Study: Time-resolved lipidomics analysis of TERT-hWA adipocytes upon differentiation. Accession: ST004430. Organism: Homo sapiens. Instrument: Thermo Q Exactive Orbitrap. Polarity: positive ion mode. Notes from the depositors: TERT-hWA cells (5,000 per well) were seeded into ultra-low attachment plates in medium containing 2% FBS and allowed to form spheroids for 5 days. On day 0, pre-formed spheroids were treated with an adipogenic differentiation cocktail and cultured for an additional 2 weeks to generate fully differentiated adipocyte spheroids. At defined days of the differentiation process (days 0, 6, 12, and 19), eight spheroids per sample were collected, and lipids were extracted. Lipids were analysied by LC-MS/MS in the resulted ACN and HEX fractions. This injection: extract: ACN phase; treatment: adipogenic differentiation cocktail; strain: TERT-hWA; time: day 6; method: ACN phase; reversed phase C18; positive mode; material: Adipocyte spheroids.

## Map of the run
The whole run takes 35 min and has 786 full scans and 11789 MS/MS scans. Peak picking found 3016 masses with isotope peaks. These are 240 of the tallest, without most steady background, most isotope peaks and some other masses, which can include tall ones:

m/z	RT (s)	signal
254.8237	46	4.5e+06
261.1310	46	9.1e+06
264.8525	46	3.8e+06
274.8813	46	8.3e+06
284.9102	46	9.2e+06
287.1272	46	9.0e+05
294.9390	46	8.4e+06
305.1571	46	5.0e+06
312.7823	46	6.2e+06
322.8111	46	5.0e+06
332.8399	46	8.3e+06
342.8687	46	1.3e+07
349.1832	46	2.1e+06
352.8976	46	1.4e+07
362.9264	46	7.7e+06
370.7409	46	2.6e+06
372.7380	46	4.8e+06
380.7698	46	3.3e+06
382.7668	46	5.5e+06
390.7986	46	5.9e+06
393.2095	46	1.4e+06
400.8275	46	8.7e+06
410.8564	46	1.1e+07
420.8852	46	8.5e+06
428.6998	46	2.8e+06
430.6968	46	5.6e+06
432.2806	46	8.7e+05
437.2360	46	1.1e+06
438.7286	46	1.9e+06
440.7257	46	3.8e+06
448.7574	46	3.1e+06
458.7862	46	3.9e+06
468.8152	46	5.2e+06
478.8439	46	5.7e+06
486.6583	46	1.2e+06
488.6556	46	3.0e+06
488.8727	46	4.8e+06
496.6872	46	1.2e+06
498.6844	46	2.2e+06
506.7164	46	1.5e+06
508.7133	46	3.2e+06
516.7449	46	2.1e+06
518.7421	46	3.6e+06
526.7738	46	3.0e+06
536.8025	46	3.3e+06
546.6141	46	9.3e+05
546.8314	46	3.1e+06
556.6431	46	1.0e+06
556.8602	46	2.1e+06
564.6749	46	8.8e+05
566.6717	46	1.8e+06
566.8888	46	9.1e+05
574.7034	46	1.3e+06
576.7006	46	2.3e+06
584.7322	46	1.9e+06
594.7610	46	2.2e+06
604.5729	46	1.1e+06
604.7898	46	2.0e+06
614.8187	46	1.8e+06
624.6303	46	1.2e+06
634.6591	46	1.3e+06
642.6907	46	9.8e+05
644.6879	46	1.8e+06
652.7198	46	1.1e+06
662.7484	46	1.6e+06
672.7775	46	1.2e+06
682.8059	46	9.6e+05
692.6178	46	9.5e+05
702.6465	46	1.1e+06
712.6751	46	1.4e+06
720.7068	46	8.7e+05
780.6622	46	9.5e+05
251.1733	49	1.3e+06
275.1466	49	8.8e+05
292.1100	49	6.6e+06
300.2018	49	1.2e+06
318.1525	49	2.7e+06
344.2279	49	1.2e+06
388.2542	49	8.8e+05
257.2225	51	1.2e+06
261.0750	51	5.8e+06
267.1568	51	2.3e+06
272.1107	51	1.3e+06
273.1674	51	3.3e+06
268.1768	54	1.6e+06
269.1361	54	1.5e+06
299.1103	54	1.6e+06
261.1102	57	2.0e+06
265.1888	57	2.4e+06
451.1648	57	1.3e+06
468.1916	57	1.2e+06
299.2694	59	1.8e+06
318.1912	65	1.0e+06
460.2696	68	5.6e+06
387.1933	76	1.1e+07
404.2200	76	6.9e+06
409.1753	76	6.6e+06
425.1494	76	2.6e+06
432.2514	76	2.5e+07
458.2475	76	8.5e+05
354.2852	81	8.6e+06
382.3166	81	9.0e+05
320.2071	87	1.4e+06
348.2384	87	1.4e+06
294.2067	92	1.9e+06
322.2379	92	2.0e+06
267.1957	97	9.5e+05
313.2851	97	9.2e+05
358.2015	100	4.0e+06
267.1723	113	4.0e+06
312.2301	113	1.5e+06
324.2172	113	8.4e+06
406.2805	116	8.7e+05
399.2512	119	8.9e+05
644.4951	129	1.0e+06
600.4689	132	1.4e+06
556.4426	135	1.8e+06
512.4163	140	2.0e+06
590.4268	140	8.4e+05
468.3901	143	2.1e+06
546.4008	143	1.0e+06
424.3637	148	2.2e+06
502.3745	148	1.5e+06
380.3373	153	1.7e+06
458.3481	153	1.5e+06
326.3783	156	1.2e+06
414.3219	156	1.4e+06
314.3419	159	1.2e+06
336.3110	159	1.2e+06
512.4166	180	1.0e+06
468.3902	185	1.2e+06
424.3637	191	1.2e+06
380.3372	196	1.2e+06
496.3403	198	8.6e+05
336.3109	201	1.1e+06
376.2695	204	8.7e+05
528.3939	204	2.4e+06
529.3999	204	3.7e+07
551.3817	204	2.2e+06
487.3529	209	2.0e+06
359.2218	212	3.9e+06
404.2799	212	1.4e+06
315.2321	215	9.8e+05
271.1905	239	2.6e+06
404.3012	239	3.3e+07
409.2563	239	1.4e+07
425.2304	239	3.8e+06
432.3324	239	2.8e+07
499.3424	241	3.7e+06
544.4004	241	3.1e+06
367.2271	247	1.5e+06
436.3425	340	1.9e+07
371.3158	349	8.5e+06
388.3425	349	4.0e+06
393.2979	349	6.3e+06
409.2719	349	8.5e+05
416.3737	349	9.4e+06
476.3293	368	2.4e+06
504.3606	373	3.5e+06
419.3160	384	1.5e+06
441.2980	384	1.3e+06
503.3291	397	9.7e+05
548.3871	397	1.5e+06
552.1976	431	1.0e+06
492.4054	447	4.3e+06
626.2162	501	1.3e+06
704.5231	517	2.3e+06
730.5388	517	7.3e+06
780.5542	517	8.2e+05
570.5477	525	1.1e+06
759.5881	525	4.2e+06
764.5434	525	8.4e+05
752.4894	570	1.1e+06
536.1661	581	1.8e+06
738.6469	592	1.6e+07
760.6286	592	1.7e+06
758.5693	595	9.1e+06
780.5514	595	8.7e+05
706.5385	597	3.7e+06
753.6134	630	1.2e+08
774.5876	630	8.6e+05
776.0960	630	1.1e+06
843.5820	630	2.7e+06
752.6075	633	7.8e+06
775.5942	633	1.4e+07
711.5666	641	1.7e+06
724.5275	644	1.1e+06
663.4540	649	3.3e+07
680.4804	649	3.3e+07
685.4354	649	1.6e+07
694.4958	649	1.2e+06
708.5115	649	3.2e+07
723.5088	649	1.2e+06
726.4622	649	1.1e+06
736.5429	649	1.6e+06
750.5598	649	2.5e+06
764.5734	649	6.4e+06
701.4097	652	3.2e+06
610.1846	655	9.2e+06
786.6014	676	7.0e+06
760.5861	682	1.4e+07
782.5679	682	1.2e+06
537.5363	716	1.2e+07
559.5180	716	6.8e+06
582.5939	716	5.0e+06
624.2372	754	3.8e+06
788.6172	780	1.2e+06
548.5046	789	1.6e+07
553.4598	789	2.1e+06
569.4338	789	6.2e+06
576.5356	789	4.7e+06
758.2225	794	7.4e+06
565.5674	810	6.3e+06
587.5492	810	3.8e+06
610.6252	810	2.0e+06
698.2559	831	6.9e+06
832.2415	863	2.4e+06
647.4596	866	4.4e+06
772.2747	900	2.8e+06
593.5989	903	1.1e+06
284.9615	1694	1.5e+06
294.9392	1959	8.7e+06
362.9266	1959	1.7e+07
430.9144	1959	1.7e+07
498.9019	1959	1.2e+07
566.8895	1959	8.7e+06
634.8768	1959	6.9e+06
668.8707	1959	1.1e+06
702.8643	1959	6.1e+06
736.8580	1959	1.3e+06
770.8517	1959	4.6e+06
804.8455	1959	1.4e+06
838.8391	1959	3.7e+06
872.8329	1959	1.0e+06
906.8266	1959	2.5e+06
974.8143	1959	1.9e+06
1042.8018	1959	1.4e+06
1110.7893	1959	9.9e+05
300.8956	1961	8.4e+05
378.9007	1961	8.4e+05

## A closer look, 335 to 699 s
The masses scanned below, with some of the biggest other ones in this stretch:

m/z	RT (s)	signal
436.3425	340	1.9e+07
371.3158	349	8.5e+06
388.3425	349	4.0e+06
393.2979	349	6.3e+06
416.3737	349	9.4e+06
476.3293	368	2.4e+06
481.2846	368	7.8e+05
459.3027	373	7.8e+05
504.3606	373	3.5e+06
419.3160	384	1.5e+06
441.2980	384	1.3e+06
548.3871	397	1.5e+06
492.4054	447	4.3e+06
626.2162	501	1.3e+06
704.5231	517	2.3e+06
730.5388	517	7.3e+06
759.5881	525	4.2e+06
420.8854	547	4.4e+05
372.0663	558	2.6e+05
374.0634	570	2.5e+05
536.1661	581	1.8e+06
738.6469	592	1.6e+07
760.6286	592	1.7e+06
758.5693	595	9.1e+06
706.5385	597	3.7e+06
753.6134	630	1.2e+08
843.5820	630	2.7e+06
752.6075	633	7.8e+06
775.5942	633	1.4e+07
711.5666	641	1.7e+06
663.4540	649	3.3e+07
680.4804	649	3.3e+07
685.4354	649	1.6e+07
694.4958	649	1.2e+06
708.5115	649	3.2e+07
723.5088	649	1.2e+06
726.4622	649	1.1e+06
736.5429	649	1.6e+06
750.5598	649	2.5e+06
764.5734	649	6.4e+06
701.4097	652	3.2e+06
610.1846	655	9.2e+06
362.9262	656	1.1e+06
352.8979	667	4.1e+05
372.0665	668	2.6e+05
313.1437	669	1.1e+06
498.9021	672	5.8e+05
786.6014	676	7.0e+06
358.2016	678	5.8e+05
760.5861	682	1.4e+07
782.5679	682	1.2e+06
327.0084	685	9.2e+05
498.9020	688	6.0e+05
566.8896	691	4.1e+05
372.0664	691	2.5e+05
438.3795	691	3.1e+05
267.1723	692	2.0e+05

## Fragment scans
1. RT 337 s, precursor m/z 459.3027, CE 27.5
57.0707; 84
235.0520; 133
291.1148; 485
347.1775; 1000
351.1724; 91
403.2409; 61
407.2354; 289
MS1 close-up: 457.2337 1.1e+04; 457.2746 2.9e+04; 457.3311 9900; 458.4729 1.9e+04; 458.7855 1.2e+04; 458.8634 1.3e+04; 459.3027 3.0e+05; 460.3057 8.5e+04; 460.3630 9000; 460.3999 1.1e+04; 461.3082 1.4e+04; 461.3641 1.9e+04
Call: Fragments: 347.1775 C20H28O3P+, 291.1148 C16H20O3P+. Tentatively bis(2,4-ditert-butylphenyl) hydrogen phosphite, CC(C)(C)c1ccc(OP(O)Oc2ccc(C(C)(C)C)cc2C(C)(C)C)c(C(C)(C)C)c1 (C28H43O3P, [M+H]+). Estimated probability 0.60.
Structure candidates for C28H43O3P [M+H]+, most likely first: bis(2,4-ditert-butylphenyl) hydrogen phosphite, CC(C)(C)c1ccc(OP(O)Oc2ccc(C(C)(C)C)cc2C(C)(C)C)c(C(C)(C)C)c1: 60%; something else: 40%

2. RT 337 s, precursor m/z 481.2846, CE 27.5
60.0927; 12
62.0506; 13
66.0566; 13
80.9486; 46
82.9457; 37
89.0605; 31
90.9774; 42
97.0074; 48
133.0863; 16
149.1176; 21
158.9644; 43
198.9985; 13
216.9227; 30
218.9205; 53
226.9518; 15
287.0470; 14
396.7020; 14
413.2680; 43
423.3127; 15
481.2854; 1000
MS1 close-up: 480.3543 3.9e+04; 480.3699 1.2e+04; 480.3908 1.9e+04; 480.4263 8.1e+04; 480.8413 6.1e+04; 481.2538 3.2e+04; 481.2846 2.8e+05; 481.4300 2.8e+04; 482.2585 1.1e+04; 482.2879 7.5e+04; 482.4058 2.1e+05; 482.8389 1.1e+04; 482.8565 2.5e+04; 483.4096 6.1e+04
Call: Comes out with scan 1, and together they fit one molecule, C28H43O3P, as [M+H]+ there and [M+Na]+ here. So this ion is probably C28H43NaO3P+.

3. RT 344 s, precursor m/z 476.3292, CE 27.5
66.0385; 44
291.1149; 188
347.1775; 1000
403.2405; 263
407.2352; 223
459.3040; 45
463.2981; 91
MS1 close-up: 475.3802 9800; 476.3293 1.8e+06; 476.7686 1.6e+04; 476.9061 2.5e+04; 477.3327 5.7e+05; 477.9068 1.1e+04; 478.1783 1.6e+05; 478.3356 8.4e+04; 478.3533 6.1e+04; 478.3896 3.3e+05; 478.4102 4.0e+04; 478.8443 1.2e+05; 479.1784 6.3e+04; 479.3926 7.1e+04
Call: Appears at about the same time as scan 1, and the two masses fit one molecule, C28H43O3P, as [M+H]+ there and [M+NH4]+ here. Assigned product ions: 403.2405 C24H36O3P+, 347.1775 C20H28O3P+. Tentatively bis(2,4-ditert-butylphenyl) hydrogen phosphite, CC(C)(C)c1ccc(OP(O)Oc2ccc(C(C)(C)C)cc2C(C)(C)C)c(C(C)(C)C)c1 (C28H43O3P, [M+NH4]+). Estimated probability 0.57. Class: Benzene and substituted derivatives.
Structure candidates for C28H43O3P [M+NH4]+, most likely first: bis(2,4-ditert-butylphenyl) hydrogen phosphite, CC(C)(C)c1ccc(OP(O)Oc2ccc(C(C)(C)C)cc2C(C)(C)C)c(C(C)(C)C)c1: 57%; something else: 43%

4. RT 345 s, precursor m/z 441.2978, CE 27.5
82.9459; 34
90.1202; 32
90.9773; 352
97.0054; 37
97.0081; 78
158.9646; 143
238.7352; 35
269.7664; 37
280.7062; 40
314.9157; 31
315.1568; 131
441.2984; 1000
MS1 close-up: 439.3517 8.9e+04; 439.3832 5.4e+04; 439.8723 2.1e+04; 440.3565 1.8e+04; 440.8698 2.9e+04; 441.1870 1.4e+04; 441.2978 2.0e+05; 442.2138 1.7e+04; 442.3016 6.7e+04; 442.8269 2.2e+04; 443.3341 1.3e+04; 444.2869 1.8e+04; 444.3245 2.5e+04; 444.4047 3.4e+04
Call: Ion formula C26H42NaO4+; adduct and structure open.

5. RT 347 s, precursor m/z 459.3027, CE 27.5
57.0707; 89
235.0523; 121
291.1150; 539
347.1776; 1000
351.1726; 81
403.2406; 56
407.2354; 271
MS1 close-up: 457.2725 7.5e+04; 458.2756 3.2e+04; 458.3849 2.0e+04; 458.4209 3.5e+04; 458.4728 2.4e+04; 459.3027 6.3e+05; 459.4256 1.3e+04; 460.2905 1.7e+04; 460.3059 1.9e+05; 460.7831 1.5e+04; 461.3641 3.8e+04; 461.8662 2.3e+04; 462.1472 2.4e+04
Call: Assigned product ions: 347.1776 C20H28O3P+, 291.1150 C16H20O3P+, 235.0523 C12H12O3P+, 57.0707 C4H9+. Tentatively bis(2,4-ditert-butylphenyl) hydrogen phosphite, CC(C)(C)c1ccc(OP(O)Oc2ccc(C(C)(C)C)cc2C(C)(C)C)c(C(C)(C)C)c1 (C28H43O3P, [M+H]+). Estimated probability 0.60. Class: Benzene and substituted derivatives.
Structure candidates for C28H43O3P [M+H]+, most likely first: bis(2,4-ditert-butylphenyl) hydrogen phosphite, CC(C)(C)c1ccc(OP(O)Oc2ccc(C(C)(C)C)cc2C(C)(C)C)c(C(C)(C)C)c1: 60%; something else: 40%

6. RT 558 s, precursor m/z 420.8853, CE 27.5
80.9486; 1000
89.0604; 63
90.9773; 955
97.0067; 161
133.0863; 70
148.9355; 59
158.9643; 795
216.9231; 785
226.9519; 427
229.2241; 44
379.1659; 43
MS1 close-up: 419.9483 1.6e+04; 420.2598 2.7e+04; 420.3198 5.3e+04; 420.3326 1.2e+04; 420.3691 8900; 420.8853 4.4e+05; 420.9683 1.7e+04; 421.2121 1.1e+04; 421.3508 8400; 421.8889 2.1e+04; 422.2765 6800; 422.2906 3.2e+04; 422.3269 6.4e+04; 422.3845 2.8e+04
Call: Reads as inorganic or metal-containing ion. Estimated probability 0.80.

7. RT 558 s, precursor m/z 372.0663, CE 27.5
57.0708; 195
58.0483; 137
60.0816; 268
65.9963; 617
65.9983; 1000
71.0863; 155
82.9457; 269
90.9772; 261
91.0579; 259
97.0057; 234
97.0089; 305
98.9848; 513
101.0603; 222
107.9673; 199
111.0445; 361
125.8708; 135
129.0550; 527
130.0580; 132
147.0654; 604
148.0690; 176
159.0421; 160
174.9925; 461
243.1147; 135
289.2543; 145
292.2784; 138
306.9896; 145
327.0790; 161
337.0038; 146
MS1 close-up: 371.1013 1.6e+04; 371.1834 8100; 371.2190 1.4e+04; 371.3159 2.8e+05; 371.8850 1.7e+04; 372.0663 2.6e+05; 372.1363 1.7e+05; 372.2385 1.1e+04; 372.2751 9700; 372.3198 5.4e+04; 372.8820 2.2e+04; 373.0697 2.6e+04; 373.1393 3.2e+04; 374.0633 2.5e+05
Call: Small ions: 147.0654 C6H11O4+, 129.0550 C6H9O3+, 111.0445 C6H7O2+, 101.0603 C5H9O2+. The spectrum may be mixed.

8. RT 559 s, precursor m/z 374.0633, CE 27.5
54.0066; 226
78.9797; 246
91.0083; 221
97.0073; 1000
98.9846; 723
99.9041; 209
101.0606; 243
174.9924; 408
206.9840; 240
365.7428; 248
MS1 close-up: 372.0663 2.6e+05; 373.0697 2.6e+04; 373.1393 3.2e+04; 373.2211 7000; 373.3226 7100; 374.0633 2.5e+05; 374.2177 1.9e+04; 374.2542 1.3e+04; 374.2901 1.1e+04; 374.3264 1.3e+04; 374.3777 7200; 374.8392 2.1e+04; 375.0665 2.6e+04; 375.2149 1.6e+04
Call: Reads as inorganic or metal-containing ion. A better scan would help confirm this. Estimated probability 0.78.

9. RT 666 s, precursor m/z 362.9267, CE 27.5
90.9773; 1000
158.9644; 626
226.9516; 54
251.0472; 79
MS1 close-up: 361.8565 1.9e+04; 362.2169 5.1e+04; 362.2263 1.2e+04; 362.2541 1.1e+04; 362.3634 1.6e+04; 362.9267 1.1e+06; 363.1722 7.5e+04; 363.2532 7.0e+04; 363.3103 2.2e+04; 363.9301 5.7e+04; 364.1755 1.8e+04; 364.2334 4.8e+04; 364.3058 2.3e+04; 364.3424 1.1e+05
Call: Reads as salt cluster ion. Estimated probability 0.94.

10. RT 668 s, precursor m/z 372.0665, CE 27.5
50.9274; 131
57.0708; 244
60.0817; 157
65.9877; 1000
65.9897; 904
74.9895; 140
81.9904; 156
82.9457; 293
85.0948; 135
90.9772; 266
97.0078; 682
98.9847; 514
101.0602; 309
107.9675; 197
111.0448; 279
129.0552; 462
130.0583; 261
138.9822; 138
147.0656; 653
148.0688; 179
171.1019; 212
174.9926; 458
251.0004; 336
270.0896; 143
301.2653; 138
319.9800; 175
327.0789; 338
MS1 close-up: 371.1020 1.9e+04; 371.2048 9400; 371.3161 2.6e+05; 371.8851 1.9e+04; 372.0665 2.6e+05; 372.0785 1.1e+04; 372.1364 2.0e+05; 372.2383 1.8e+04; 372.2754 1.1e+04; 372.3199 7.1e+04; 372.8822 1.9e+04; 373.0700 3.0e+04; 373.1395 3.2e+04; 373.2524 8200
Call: Small ions: 171.1019 C9H15O3+, 147.0656 C6H11O4+, 129.0552 C6H9O3+, 111.0448 C6H7O2+, 101.0602 C5H9O2+. The spectrum may be mixed.

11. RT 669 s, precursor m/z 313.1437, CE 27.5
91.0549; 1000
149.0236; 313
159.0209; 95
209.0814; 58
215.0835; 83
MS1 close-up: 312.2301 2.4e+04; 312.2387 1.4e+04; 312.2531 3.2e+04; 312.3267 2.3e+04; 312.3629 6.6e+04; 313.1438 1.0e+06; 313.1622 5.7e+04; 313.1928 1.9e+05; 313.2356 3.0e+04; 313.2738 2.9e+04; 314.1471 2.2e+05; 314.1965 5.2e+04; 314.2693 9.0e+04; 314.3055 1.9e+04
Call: Likely Benzyl butyl phthalate, CCCCOC(=O)c1ccccc1C(=O)OCc1ccccc1 or a close isomer (C19H20O4, [M+H]+). Estimated probability 0.83.

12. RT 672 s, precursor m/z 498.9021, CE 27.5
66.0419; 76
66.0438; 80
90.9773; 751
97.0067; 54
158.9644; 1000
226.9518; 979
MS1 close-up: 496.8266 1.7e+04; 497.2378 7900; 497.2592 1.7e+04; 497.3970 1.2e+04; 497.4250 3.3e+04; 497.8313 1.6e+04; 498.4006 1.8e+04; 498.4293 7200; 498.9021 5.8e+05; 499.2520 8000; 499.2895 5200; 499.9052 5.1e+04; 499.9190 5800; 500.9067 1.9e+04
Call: Reads as salt cluster ion. Estimated probability 0.96.

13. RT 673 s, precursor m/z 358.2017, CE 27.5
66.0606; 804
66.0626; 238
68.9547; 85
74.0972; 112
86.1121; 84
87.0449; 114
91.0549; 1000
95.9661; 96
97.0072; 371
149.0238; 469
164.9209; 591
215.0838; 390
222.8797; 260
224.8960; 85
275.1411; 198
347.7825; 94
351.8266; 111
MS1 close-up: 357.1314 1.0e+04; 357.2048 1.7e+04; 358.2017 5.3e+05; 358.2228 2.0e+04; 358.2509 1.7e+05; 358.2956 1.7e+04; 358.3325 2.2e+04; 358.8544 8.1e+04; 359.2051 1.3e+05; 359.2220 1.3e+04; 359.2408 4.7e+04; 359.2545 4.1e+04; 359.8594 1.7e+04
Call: Tentative composition C21H28NO4+. A better scan would help confirm this. Much of the strong signal is not assigned to this ion.

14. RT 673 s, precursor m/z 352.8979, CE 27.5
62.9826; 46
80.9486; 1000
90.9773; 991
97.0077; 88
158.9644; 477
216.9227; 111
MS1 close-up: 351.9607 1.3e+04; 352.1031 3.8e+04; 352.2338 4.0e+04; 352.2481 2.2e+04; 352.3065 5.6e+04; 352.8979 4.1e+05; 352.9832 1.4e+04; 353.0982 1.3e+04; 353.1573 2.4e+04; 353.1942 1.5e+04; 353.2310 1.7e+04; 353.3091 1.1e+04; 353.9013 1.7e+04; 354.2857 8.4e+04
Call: Reads as inorganic or metal-containing ion. Estimated probability 0.80.

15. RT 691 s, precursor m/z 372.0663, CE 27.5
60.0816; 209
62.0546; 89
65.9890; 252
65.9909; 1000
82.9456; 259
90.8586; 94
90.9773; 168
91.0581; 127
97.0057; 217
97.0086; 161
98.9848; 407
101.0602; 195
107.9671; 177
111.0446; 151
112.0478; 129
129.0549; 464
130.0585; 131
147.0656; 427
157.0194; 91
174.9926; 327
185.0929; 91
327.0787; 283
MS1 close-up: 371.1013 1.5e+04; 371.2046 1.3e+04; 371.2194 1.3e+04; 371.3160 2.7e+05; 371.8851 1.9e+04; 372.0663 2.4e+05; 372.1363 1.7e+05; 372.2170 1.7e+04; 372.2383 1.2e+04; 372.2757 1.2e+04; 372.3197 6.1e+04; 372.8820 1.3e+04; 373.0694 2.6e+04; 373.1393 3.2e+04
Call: Small ions: 147.0656 C6H11O4+, 129.0549 C6H9O3+, 111.0446 C6H7O2+, 101.0602 C5H9O2+. The spectrum may be mixed.

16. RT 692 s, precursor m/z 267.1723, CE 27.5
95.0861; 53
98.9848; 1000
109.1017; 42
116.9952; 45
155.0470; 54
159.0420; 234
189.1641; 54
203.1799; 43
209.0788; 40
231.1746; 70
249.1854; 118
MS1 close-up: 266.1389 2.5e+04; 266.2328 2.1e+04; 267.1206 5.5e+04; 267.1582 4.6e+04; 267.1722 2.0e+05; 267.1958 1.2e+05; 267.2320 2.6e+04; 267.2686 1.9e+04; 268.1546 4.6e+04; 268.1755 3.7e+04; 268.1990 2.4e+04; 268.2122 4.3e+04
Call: Assigned product ions: 155.0470 C4H12O4P+, 98.9848 H4O4P+, 95.0861 C7H11+. Likely Tributyl phosphate, CCCCOP(=O)(OCCCC)OCCCC or a close isomer (C12H27O4P, [M+H]+). Estimated probability 0.72. Class: Organic phosphoric acids and derivatives. The spectrum may be mixed.
Structure candidates for C12H27O4P [M+H]+, most likely first: Tributyl phosphate, CCCCOP(=O)(OCCCC)OCCCC: 39%; Triisobutyl phosphate, CC(C)COP(=O)(OCC(C)C)OCC(C)C: 4%; something else: 57%

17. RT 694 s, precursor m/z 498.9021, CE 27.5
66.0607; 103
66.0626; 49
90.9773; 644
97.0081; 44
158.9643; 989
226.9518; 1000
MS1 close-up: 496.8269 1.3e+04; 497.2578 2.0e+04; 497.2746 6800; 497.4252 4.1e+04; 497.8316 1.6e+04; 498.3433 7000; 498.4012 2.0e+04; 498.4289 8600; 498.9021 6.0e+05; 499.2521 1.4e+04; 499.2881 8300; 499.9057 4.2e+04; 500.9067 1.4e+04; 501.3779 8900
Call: Reads as salt cluster ion. Estimated probability 0.96.

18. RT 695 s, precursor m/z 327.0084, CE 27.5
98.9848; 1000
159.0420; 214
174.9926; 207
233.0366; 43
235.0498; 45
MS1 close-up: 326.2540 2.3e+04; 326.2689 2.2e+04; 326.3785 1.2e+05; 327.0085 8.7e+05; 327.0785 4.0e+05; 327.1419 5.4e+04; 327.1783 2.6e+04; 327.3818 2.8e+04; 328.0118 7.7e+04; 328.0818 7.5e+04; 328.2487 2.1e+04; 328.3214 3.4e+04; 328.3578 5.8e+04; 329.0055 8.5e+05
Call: Tentative composition C9H19Cl3O4P+.

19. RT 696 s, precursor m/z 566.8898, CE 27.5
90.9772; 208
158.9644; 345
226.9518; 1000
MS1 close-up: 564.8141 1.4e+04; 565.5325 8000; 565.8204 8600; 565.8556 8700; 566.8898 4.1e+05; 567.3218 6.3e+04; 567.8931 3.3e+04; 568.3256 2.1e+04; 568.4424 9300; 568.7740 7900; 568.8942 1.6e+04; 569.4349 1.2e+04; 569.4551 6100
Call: Reads as salt cluster ion. Estimated probability 0.80.

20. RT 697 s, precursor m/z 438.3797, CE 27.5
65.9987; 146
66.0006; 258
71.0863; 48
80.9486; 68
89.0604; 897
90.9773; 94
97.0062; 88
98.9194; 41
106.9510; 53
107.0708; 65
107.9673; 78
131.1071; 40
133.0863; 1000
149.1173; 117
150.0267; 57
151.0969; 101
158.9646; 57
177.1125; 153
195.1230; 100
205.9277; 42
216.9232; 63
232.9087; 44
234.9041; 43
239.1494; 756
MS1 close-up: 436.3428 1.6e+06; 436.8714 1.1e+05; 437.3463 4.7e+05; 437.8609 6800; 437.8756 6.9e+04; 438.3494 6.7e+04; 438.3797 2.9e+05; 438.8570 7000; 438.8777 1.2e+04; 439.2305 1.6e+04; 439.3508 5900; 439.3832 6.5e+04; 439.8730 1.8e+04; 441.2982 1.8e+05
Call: Assigned ions: 239.1494 C10H23O6+, 151.0969 C6H15O4+, 149.1173 C7H17O3+. Likely formula C23H48O6 ([M+NH4]+, ion C23H52NO6+). Estimated probability 0.86.
Structure candidates for C23H48O6 [M+NH4]+, most likely first: 2-[2-[2-[2-(2-tridecoxyethoxy)ethoxy]ethoxy]ethoxy]ethanol, CCCCCCCCCCCCCOCCOCCOCCOCCOCCO: 13%; CCCCCCCCCCCC(C)OCCOCCOCCOCCOCCO (in silico): 8%; CCCCCCCC(CCCCC)OCCOCCOCCOCCOCCO: 3%; something else: 76%

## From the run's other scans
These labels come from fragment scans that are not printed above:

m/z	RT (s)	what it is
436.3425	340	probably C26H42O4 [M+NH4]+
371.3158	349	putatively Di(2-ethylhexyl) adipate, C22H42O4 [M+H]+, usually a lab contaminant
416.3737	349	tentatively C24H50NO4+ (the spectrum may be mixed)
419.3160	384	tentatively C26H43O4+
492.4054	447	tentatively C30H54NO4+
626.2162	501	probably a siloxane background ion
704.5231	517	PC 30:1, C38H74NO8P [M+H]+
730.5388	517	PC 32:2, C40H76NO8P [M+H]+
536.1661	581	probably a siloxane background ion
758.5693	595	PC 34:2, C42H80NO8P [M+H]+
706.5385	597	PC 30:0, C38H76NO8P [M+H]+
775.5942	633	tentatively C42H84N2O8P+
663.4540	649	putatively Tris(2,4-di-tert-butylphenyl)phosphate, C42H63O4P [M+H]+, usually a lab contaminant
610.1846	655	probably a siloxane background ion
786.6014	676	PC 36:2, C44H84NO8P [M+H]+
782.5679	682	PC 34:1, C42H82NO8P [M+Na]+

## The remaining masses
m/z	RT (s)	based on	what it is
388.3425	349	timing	probably [M+NH4]+ of the molecule that gives 371.3158 (putatively Di(2-ethylhexyl) adipate), usually a lab contaminant
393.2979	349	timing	probably [M+Na]+ of the molecule that gives 371.3158 (putatively Di(2-ethylhexyl) adipate), usually a lab contaminant
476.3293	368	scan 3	tentatively bis(2,4-ditert-butylphenyl) hydrogen phosphite, C28H43O3P [M+NH4]+, usually a lab contaminant
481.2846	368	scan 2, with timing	probably [M+Na]+ of the molecule that gives 476.3293 (C28H43O3P), usually a lab contaminant
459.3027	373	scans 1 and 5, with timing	probably [M+H]+ of the molecule that gives 476.3293 (C28H43O3P), usually a lab contaminant
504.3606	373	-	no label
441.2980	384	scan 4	probably C26H42NaO4+
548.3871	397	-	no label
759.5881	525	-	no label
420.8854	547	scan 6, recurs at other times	probably an inorganic or metal-containing ion (perhaps background, or a peak's tail)
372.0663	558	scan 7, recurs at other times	no label (perhaps background, or a peak's tail)
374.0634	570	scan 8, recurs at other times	probably an inorganic or metal-containing ion (perhaps background, or a peak's tail)
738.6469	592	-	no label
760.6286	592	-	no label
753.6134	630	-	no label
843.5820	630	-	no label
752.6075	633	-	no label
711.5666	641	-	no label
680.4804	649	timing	probably [M+NH4]+ of the molecule that gives 663.4540 (putatively Tris(2,4-di-tert-butylphenyl)phosphate), usually a lab contaminant
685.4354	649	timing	probably [M+Na]+ of the molecule that gives 663.4540 (putatively Tris(2,4-di-tert-butylphenyl)phosphate), usually a lab contaminant
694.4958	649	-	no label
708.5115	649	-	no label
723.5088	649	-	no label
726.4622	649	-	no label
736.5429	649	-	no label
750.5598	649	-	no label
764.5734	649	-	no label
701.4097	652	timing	probably [M+K]+ of the molecule that gives 663.4540 (putatively Tris(2,4-di-tert-butylphenyl)phosphate), usually a lab contaminant
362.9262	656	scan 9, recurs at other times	probably a salt cluster ion (perhaps background, or a peak's tail)
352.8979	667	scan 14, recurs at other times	probably an inorganic or metal-containing ion (perhaps background, or a peak's tail)
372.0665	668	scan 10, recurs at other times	no label (perhaps background, or a peak's tail)
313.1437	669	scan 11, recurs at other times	likely Benzyl butyl phthalate or an isomer, C19H20O4 [M+H]+, usually a lab contaminant (perhaps background, or a peak's tail)
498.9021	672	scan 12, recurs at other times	probably a salt cluster ion (perhaps background, or a peak's tail)
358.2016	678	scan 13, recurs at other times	tentatively C21H28NO4+ (the spectrum may be mixed) (perhaps background, or a peak's tail)
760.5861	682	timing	probably [M+H]+ of the molecule that gives 782.5679 (PC 34:1)
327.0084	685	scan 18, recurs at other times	tentatively C9H19Cl3O4P+ (perhaps background, or a peak's tail)
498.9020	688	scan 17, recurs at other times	probably a salt cluster ion (perhaps background, or a peak's tail)
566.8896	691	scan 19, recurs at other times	probably a salt cluster ion (perhaps background, or a peak's tail)
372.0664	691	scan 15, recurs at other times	no label (perhaps background, or a peak's tail)
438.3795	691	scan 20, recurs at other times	probably C23H48O6 [M+NH4]+ (perhaps background, or a peak's tail)
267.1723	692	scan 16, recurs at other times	likely Tributyl phosphate or an isomer, C12H27O4P [M+H]+ (the spectrum may be mixed), usually a lab contaminant (perhaps background, or a peak's tail)

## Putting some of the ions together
- At 349 s, 3 masses probably come from one molecule, putatively Di(2-ethylhexyl) adipate (C22H42O4), usually a lab contaminant: 371.3158 [M+H]+, 393.2979 [M+Na]+ and 388.3425 [M+NH4]+.
- At 368 s, 3 masses probably come from one molecule, tentatively bis(2,4-ditert-butylphenyl) hydrogen phosphite (C28H43O3P), usually a lab contaminant: 476.3293 [M+NH4]+, 459.3027 [M+H]+ and 481.2846 [M+Na]+.
- At 649 s, 4 masses probably come from one molecule, putatively Tris(2,4-di-tert-butylphenyl)phosphate (C42H63O4P), usually a lab contaminant: 663.4540 [M+H]+, 685.4354 [M+Na]+, 680.4804 [M+NH4]+ and 701.4097 [M+K]+.
- At 682 s, 2 masses probably come from one molecule, PC 34:1 (C42H82NO8P): 782.5679 [M+Na]+ and 760.5861 [M+H]+.